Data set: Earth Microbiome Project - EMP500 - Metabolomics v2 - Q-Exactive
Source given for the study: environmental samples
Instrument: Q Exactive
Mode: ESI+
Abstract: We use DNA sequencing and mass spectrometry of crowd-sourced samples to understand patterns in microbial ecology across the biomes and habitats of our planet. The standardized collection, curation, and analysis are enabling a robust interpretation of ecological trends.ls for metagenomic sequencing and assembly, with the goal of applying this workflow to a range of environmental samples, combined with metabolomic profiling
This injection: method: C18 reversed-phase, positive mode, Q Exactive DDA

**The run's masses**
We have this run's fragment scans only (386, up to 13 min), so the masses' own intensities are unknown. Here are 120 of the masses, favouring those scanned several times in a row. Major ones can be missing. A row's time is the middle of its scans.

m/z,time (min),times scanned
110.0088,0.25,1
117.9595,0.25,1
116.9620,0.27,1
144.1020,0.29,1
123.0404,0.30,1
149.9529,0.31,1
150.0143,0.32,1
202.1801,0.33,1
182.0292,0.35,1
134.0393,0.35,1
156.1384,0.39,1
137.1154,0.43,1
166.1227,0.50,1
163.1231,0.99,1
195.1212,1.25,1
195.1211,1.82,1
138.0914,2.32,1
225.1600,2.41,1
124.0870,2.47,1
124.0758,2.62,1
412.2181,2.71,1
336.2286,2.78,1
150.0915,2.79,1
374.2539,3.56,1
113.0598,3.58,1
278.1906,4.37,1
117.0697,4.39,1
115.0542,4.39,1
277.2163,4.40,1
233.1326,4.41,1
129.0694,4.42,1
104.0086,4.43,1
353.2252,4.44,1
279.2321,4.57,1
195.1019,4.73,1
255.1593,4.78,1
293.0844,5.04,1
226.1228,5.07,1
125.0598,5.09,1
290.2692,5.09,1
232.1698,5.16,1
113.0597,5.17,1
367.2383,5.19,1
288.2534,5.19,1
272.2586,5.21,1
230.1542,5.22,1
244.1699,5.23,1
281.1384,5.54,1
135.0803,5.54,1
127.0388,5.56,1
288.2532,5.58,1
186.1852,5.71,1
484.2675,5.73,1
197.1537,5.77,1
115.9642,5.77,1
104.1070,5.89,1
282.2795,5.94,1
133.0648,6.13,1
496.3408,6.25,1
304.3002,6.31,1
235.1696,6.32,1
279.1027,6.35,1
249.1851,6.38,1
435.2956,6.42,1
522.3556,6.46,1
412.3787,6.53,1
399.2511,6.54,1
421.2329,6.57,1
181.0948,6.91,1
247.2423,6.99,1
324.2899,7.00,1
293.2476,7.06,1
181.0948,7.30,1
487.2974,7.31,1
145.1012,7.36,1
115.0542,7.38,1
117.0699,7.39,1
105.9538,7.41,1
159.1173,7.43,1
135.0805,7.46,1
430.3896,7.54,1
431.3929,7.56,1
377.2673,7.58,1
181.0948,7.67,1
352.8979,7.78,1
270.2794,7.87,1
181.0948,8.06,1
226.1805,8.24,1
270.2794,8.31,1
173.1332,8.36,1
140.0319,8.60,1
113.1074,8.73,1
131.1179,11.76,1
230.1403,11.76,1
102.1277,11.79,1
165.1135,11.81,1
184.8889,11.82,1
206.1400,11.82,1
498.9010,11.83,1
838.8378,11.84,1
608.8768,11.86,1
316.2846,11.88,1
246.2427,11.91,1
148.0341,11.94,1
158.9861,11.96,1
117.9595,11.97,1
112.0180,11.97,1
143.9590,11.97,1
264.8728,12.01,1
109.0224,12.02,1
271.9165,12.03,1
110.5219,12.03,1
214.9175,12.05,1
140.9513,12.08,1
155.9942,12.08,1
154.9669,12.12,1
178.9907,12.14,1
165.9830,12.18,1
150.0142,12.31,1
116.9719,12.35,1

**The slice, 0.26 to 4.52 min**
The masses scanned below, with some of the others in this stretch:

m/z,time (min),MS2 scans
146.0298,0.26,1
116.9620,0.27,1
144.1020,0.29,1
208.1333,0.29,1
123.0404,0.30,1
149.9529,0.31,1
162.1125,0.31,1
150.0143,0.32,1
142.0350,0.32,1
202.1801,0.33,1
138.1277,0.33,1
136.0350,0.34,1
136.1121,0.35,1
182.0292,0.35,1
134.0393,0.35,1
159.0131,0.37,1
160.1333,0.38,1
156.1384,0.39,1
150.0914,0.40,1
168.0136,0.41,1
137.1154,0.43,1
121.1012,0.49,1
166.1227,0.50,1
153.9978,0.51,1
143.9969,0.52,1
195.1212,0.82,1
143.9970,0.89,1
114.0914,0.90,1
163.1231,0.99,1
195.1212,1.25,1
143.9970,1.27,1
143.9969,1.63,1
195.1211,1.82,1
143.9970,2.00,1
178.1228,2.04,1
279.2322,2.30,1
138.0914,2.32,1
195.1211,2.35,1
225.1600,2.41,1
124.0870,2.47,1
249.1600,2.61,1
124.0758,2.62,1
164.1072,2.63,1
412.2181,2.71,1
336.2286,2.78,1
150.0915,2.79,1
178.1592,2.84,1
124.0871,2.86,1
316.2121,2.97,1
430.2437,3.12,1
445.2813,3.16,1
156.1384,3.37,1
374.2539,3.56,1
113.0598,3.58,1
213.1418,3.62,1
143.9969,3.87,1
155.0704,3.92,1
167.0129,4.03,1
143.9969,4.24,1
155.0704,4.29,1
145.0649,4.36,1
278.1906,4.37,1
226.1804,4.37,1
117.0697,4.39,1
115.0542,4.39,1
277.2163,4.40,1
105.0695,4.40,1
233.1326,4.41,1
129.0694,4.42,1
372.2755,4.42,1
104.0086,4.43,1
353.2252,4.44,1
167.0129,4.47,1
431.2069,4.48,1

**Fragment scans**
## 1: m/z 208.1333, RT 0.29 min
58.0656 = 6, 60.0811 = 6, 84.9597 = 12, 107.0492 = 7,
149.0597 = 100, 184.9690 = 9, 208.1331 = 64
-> Ion formula C12H18NO2+; adduct and structure open. (p = 1.00).
Peak assignments: 58.0656 = C3H8N+; 60.0811 = C3H10N+; 107.0492 = C7H7O+; 149.0597 = C9H9O2+; 208.1331 = precursor

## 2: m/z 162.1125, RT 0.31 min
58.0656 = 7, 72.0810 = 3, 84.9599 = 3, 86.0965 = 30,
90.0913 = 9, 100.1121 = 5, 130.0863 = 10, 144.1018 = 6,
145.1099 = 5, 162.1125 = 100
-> Ion formula C7H16NO3+; adduct and structure open. (p = 1.00).
Peak assignments: 58.0656 = C3H8N+; 72.0810 = C4H10N+; 86.0965 = C5H12N+; 90.0913 = C4H12NO+; 100.1121 = C6H14N+; 130.0863 = C6H12NO2+; 144.1018 = C7H14NO2+; 162.1125 = precursor

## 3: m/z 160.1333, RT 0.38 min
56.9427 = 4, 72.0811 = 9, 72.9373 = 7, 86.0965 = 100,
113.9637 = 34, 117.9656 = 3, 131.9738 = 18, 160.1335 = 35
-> Ion formula C8H18NO2+; adduct and structure open. (p = 0.97).
Peak assignments: 72.0811 = C4H10N+; 86.0965 = C5H12N+; 160.1335 = precursor

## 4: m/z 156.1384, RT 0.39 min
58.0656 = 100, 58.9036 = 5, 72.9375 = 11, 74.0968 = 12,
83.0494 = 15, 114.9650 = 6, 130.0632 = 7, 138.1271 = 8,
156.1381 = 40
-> Ion formula C9H18NO+; adduct and structure open. (p = 1.00).
Peak assignments: 58.0656 = C3H8N+; 74.0968 = C4H12N+; 83.0494 = C5H7O+; 138.1271 = C9H16N+; 156.1381 = precursor

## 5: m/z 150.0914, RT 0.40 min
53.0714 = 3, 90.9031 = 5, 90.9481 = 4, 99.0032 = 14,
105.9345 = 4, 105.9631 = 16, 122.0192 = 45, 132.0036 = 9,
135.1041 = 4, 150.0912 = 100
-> Ion formula probably C9H12NO+.

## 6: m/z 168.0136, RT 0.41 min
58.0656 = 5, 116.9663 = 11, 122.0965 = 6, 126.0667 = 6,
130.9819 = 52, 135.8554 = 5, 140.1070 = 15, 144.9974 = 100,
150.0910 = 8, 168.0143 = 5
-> No confident match or formula.

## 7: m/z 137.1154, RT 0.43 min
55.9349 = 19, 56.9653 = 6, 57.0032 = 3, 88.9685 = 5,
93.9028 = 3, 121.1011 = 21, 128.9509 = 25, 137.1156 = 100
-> Ion formula probably C9H14N+. What was isolated is the M+1 isotope of that ion.

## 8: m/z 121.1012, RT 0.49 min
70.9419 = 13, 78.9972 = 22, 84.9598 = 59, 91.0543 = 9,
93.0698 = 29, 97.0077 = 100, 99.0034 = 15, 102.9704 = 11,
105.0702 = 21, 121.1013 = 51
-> Ion formula probably C9H13+. Much of the strong signal is not assigned to this ion.

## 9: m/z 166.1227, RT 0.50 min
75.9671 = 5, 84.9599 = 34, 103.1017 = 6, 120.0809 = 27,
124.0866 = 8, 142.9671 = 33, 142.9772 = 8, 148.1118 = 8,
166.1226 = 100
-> Ion formula probably C10H16NO+.

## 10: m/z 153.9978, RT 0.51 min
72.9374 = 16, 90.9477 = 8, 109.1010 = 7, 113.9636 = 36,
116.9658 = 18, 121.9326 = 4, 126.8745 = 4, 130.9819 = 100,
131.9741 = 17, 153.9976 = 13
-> Reads as inorganic or metal-containing ion. (p = 0.80)

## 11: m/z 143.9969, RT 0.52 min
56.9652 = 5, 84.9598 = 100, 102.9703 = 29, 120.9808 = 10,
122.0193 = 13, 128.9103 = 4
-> Reads as inorganic or metal-containing ion. (p = 0.80)

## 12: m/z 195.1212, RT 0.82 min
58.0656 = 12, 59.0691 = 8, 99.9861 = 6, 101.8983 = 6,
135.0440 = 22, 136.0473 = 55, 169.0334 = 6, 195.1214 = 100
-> Ion formula C11H16NO2+; adduct and structure open. What was isolated is the M+1 isotope of that ion.

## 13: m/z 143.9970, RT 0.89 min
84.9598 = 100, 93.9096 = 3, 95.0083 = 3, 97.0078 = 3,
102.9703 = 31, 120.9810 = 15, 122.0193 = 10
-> Reads as inorganic or metal-containing ion. (p = 0.80)

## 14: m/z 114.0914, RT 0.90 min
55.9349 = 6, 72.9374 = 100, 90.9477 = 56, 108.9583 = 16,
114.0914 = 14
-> Ion formula probably C6H12NO+. Much of the strong signal is not assigned to this ion.

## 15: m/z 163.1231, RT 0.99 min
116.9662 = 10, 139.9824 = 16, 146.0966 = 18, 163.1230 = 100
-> C10H15N2+; most likely C10H14N2 as [M+H]+. No structure assigned.

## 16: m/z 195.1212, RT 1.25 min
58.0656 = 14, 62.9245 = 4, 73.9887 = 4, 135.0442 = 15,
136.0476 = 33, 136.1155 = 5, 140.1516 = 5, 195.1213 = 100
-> Ion formula probably C11H16NO2+. What was isolated is the M+1 isotope of that ion.

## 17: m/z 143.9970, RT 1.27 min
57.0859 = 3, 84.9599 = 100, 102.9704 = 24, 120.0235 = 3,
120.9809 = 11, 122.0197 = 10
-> Reads as inorganic or metal-containing ion. (p = 0.80)

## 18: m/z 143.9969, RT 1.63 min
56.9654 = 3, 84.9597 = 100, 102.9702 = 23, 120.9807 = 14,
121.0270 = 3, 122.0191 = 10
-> Reads as inorganic or metal-containing ion. (p = 0.80)

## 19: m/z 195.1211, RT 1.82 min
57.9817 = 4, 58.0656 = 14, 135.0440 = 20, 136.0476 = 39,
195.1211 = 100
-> Ion formula probably C11H16NO2+. What was isolated is the M+1 isotope of that ion.

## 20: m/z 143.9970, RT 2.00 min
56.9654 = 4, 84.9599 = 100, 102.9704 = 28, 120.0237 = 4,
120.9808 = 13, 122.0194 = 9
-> Reads as inorganic or metal-containing ion. (p = 0.80)

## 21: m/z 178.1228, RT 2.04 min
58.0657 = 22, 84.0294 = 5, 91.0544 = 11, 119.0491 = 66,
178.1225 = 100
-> Ion formula C11H16NO+; adduct and structure open. (p = 1.00). Likely class: Benzene and substituted derivatives.
Peak assignments: 58.0657 = C3H8N+; 91.0544 = C7H7+; 119.0491 = C8H7O+; 178.1225 = precursor
Candidates for C11H16NO [M]+, with the chance of each: (3-formylphenyl)methyl-trimethylazanium, C[N+](C)(C)Cc1cccc(C=O)c1 (0.34); (2-formylphenyl)methyl-trimethylazanium, C[N+](C)(C)Cc1ccccc1C=O (0.27); trimethyl(phenacyl)azanium, C[N+](C)(C)CC(=O)c1ccccc1 (0.16); (4-formylphenyl)methyl-trimethylazanium, C[N+](C)(C)Cc1ccc(C=O)cc1 (0.04); something else (0.19)

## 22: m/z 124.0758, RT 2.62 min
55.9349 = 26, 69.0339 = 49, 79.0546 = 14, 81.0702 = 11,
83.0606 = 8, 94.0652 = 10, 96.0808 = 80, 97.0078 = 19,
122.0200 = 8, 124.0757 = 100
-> Ion formula C7H10NO+; adduct and structure open. (p = 1.00).
Peak assignments: 69.0339 = C4H5O+; 79.0546 = C6H7+; 81.0702 = C6H9+; 94.0652 = C6H8N+; 96.0808 = C6H10N+; 124.0757 = precursor

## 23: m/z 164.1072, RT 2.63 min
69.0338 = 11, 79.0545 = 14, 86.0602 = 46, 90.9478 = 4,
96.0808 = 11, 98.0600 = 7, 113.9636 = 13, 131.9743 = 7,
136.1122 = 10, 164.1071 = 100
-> Ion formula C10H14NO+; adduct and structure open. (p = 0.99).
Peak assignments: 69.0338 = C4H5O+; 79.0545 = C6H7+; 86.0602 = C4H8NO+; 96.0808 = C6H10N+; 98.0600 = C5H8NO+; 136.1122 = C9H14N+; 164.1071 = precursor

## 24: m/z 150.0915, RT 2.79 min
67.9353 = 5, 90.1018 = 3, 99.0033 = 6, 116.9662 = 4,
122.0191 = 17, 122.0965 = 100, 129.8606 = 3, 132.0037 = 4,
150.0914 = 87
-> Ion formula C9H12NO+; adduct and structure open. (p = 0.99).
Peak assignments: 122.0965 = C8H12N+; 150.0914 = precursor

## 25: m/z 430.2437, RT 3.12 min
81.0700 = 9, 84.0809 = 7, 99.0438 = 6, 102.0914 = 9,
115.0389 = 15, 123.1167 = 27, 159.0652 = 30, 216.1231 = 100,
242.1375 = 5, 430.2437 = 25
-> Ion formula C21H36NO8+; adduct and structure open. (p = 0.99). Likely class: Carboxylic acids and derivatives.
Peak assignments: 81.0700 = C6H9+; 84.0809 = C5H10N+; 99.0438 = C5H7O2+; 102.0914 = C5H12NO+; 115.0389 = C5H7O3+; 123.1167 = C9H15+; 159.0652 = C7H11O4+; 216.1231 = C10H18NO4+; 430.2437 = precursor

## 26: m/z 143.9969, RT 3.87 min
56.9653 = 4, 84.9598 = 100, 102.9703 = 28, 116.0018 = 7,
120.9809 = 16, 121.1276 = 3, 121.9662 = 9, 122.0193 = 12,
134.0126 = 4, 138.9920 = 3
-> Reads as inorganic or metal-containing ion. (p = 0.80)

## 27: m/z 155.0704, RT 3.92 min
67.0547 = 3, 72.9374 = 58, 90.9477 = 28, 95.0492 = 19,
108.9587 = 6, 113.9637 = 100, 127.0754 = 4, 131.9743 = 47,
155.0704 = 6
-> Ion formula C8H11O3+; adduct and structure open. Much of the strong signal is not assigned to this ion.

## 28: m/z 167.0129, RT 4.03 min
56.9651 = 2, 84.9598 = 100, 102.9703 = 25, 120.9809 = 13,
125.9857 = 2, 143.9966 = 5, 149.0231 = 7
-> Reads as inorganic or metal-containing ion. (p = 0.80)

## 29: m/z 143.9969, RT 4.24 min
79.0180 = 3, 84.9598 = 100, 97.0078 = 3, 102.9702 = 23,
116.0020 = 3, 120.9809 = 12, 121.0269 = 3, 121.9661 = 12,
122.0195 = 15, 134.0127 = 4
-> Reads as inorganic or metal-containing ion. (p = 0.80)

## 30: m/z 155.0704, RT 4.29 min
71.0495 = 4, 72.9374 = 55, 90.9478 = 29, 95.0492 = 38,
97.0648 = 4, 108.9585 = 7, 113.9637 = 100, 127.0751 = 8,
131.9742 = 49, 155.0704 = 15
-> Ion formula C8H11O3+; adduct and structure open. Much of the strong signal is not assigned to this ion.

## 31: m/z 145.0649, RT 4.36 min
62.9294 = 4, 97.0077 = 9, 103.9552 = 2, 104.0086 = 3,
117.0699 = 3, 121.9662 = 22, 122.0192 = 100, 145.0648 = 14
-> Ion formula C10H9O+; adduct and structure open. This scan alone may not settle the call. Much of the strong signal is not assigned to this ion.

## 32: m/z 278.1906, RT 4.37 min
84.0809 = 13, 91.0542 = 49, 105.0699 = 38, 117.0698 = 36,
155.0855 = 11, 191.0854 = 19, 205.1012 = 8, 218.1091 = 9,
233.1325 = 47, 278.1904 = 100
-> [M+H]+, C20H23N, CN(C)CCC=C1c2ccccc2CCc2ccccc21, Amitriptyline [level 2]. Belongs to Dibenzocycloheptenes.
Peak assignments: 84.0809 = C5H10N+; 91.0542 = C7H7+ benzyl/tropylium; 105.0699 = C8H9+; 117.0698 = C9H9+; 155.0855 = C12H11+; 191.0854 = C15H11+; 205.1012 = C16H13+; 218.1091 = C17H14+•; 233.1325 = C18H17+; 278.1904 = precursor

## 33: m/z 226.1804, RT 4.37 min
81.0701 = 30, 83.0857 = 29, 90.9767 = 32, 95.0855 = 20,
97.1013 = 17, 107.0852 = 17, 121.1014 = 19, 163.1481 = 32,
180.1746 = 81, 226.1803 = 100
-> Ion formula C13H24NO2+; adduct and structure open. (p = 1.00).
Peak assignments: 81.0701 = C6H9+; 83.0857 = C6H11+; 95.0855 = C7H11+; 97.1013 = C7H13+; 107.0852 = C8H11+; 121.1014 = C9H13+; 163.1481 = C12H19+; 180.1746 = C12H22N+; 226.1803 = precursor

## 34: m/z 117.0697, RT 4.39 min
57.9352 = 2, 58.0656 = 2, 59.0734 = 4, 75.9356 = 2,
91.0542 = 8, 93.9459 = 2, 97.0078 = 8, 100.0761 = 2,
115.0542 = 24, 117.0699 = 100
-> Ion formula C9H9+; adduct and structure open. This scan alone may not settle the call.

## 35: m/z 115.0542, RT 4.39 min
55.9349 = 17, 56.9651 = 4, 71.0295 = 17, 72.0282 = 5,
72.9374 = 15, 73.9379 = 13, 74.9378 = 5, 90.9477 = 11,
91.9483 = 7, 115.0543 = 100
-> Reads as inorganic or metal-containing ion. This scan alone may not settle the call. (p = 0.78)

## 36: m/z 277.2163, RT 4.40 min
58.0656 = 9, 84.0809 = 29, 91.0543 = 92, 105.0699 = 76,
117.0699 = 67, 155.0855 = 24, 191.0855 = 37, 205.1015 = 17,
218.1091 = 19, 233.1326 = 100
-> Fragments with one fitting formula: 117.0699 C9H9+, 105.0699 C8H9+, 91.0543 C7H7+, 84.0809 C5H10N+, 58.0656 C3H8N+. Often a marker: 91.0543 (benzyl or tropylium), 84.0809 (lysine or pipecolate immonium); isomers are possible.

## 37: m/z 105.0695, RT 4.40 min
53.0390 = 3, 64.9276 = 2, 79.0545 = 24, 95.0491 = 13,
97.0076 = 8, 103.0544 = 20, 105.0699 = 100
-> Ion formula C8H9+; adduct and structure open.

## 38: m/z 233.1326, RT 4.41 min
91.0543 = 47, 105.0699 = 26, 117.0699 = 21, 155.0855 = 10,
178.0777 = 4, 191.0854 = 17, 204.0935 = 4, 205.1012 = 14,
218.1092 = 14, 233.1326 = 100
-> Ion formula C18H17+; adduct and structure open. (p = 1.00).
Peak assignments: 91.0543 = C7H7+; 105.0699 = C8H9+; 117.0699 = C9H9+; 155.0855 = C12H11+; 191.0854 = C15H11+; 205.1012 = C16H13+; 218.1092 = C17H14+•; 233.1326 = precursor

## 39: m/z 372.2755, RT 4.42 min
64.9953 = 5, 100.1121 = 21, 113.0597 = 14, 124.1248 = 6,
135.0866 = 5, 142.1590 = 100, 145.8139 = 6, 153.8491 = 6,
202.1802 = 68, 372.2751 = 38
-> Ion formula probably C20H38NO5+. (p = 0.66).
Peak assignments: 100.1121 = C6H14N+; 113.0597 = C6H9O2+; 142.1590 = C9H20N+; 202.1802 = C11H24NO2+; 372.2751 = precursor

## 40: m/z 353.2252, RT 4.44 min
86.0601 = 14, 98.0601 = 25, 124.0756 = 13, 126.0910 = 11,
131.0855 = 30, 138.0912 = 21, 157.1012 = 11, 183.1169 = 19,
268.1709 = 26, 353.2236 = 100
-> Fragments with one fitting formula: 157.1012 C12H13+, 138.0912 C8H12NO+, 131.0855 C10H11+, 124.0756 C7H10NO+, 98.0601 C5H8NO+, 86.0601 C4H8NO+.

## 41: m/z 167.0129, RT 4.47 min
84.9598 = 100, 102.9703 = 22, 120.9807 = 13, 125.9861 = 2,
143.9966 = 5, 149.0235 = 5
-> Reads as inorganic or metal-containing ion. (p = 0.80)

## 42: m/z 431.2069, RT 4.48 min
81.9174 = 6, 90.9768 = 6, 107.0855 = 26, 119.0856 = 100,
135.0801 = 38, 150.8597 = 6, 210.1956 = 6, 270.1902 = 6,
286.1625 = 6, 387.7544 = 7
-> Fragments with one fitting formula: 135.0801 C9H11O+, 119.0856 C9H11+, 107.0855 C8H11+.

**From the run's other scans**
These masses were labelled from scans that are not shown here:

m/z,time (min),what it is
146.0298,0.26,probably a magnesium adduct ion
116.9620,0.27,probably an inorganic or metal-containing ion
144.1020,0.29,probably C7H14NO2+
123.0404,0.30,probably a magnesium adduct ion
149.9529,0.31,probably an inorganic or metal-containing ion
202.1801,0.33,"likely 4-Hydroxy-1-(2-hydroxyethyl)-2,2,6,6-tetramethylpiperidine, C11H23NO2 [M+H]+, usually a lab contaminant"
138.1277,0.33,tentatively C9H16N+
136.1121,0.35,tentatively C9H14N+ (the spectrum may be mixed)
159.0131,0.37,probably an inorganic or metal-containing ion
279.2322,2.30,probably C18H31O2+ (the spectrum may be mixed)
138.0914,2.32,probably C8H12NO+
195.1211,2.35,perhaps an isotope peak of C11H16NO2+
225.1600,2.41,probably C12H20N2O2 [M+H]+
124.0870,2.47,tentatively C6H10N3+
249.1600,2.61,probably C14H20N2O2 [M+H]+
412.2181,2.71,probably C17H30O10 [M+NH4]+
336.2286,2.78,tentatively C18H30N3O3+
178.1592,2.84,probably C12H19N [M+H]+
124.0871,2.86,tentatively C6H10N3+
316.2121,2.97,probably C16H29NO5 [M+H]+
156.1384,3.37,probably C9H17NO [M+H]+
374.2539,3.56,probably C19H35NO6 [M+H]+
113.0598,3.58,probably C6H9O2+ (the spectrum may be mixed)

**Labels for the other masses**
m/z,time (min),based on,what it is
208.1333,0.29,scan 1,C12H18NO2+
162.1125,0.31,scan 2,C7H16NO3+
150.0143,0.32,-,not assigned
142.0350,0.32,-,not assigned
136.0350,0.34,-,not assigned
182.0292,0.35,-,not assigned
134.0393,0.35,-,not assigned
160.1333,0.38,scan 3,C8H18NO2+
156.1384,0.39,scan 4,C9H18NO+
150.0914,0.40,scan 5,tentatively C9H12NO+
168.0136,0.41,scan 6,not assigned
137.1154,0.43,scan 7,perhaps an isotope peak of C9H14N+
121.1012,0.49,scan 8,tentatively C9H13+ (the spectrum may be mixed)
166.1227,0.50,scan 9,tentatively C10H16NO+
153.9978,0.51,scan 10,probably an inorganic or metal-containing ion
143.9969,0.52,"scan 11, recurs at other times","probably an inorganic or metal-containing ion (perhaps background, or a peak's tail)"
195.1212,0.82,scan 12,perhaps an isotope peak of C11H16NO2+
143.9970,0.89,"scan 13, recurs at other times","probably an inorganic or metal-containing ion (perhaps background, or a peak's tail)"
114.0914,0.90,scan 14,tentatively C6H12NO+ (the spectrum may be mixed)
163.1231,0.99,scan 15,probably C10H14N2 [M+H]+
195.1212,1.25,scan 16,perhaps an isotope peak of C11H16NO2+
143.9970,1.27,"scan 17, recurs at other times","probably an inorganic or metal-containing ion (perhaps background, or a peak's tail)"
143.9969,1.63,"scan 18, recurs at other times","probably an inorganic or metal-containing ion (perhaps background, or a peak's tail)"
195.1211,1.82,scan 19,perhaps an isotope peak of C11H16NO2+
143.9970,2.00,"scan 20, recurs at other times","probably an inorganic or metal-containing ion (perhaps background, or a peak's tail)"
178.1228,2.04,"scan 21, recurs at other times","C11H16NO+ (perhaps background, or a peak's tail)"
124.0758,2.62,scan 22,C7H10NO+
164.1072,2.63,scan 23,C10H14NO+
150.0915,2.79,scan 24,C9H12NO+
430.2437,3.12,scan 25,C21H36NO8+
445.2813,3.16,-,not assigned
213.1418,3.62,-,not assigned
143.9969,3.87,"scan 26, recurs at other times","probably an inorganic or metal-containing ion (perhaps background, or a peak's tail)"
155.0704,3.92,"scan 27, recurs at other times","probably C8H11O3+ (the spectrum may be mixed) (perhaps background, or a peak's tail)"
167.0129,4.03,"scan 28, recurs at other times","probably an inorganic or metal-containing ion (perhaps background, or a peak's tail)"
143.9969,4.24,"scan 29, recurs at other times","probably an inorganic or metal-containing ion (perhaps background, or a peak's tail)"
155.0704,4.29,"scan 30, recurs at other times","probably C8H11O3+ (the spectrum may be mixed) (perhaps background, or a peak's tail)"
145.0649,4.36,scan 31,probably C10H9O+ (the spectrum may be mixed)
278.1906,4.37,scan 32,"putatively Amitriptyline, C20H23N [M+H]+"
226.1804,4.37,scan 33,C13H24NO2+
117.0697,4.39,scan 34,probably C9H9+
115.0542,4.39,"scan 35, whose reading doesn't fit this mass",not assigned
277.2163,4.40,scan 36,not assigned
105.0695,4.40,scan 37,probably C8H9+
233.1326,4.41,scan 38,C18H17+
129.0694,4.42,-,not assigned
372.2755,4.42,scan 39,tentatively C20H38NO5+
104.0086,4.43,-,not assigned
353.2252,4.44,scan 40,not assigned
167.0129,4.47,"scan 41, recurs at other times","probably an inorganic or metal-containing ion (perhaps background, or a peak's tail)"
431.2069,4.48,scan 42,not assigned